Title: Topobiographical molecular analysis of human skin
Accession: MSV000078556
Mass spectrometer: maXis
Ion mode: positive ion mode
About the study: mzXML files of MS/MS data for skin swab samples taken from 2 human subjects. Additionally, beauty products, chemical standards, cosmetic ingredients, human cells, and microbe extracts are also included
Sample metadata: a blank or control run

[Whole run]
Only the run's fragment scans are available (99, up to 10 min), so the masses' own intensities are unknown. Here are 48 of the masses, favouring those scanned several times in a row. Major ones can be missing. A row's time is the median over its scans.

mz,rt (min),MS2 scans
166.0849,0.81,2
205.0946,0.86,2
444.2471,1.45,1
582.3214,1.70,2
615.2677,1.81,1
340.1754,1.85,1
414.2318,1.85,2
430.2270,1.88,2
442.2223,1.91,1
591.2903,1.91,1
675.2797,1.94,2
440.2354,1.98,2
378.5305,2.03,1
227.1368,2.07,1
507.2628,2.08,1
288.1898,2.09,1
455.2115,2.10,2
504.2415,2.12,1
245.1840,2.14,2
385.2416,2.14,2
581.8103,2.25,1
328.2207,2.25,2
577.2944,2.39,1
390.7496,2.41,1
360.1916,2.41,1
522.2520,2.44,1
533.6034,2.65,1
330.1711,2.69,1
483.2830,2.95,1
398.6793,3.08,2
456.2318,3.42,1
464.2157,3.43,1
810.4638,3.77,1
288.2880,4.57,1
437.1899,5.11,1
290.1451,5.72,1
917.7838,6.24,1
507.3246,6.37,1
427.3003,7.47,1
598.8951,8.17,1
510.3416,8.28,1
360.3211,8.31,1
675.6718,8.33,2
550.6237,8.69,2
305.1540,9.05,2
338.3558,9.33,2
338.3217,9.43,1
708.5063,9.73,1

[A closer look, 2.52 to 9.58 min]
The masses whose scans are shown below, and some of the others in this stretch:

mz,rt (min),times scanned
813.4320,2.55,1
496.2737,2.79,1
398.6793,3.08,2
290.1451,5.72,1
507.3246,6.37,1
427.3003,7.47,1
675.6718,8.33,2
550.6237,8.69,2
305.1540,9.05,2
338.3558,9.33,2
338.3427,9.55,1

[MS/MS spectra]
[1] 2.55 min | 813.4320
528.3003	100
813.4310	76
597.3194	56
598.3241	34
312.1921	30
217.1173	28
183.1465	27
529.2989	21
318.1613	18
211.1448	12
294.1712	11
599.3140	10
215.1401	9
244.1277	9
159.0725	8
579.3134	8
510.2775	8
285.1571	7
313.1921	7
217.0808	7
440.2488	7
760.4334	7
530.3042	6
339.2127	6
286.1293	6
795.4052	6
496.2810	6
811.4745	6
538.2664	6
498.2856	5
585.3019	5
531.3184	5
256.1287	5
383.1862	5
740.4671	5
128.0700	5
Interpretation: C36H61N8O13+; most likely C36H60N8O13 as [M+H]+. No structure assigned.
Peak assignments:
  128.0700 C6H10NO2+
  813.4310 C36H61N8O13+ (precursor)

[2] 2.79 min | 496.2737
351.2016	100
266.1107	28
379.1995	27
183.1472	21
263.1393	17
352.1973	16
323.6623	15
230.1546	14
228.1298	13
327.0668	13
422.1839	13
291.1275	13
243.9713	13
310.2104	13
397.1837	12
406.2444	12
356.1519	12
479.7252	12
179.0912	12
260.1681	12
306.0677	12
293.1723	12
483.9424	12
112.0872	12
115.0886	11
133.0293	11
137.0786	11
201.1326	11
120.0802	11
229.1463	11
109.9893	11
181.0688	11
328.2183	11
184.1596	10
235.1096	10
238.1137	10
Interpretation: C23H38N5O7+; most likely C23H37N5O7 as [M+H]+. No structure assigned. A better scan would help confirm this.
Peak assignments:
  112.0872 C5H10N3+
  120.0802 C8H10N+
  133.0293 C8H5O2+
  183.1472 C10H19N2O+
  201.1326 C8H17N4O2+
  228.1298 C5H18N5O5+
  230.1546 C15H20NO+
  235.1096 C17H15O+
  238.1137 C6H16N5O5+
  260.1681 C10H22N5O3+
  291.1275 C10H19N4O6+
  356.1519 C14H22N5O6+
  397.1837 C21H25N4O4+
  406.2444 C20H32N5O4+ (C3H6O3 lost)
Ranked candidates for C23H37N5O7 [M+H]+:
  CCC(C)C(NC(=O)C1CCCN1C(=O)CNC(=O)C1CCC(=O)N1)C(=O)NC(C(=O)O)C(C)C (in silico), p=11%
  CC(C)CC(NC(=O)C1CCCN1C(=O)CNC(=O)C1CCC(=O)N1)C(=O)NC(C(=O)O)C(C)C (in silico), p=3%
  none of these, p=86%

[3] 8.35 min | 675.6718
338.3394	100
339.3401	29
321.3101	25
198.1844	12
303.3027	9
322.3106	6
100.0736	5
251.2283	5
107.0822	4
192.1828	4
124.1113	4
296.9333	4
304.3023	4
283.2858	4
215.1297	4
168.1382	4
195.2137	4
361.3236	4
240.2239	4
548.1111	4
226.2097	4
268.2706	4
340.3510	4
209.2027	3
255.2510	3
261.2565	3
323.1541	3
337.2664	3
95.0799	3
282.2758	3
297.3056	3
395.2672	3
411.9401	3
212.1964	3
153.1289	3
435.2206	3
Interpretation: Ion formula probably C44H87N2O2+. Another ion of the same compound would help confirm this.
Peak assignments:
  100.0736 C5H10NO+
  107.0822 C3H11N2O2+
  124.1113 C8H14N+
  198.1844 C12H24NO+
  303.3027 C22H39+
  321.3101 C22H41O+
  338.3394 C22H44NO+

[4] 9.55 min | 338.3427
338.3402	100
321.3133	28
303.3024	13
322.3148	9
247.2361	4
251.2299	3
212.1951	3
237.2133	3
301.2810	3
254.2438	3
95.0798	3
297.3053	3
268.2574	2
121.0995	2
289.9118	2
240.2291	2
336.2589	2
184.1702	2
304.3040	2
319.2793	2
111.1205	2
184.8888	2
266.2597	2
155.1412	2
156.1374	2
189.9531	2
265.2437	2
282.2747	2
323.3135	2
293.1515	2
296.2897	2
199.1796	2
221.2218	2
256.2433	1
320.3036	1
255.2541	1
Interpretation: Ion formula probably C22H44NO+.
Peak assignments:
  121.0995 C9H13+
  155.1412 C10H19O+
  156.1374 C9H18NO+
  184.1702 C11H22NO+
  240.2291 C15H30NO+ (C7H14 lost)
  254.2438 C16H32NO+ (C6H12 lost)
  282.2747 C18H36NO+ (C4H8 lost)
  296.2897 C19H38NO+ (C3H6 lost)
  303.3024 C22H39+ (H2O + NH3 lost)
  321.3133 C22H41O+ (NH3 lost)
  338.3402 C22H44NO+ (precursor)

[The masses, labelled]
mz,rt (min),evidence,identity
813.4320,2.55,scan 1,probably C36H60N8O13 [M+H]+
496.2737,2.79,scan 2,probably C23H37N5O7 [M+H]+
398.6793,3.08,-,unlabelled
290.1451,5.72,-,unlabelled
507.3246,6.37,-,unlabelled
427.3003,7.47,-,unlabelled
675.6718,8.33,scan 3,tentatively C44H87N2O2+
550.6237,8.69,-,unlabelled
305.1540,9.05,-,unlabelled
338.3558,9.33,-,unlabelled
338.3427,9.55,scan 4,tentatively C22H44NO+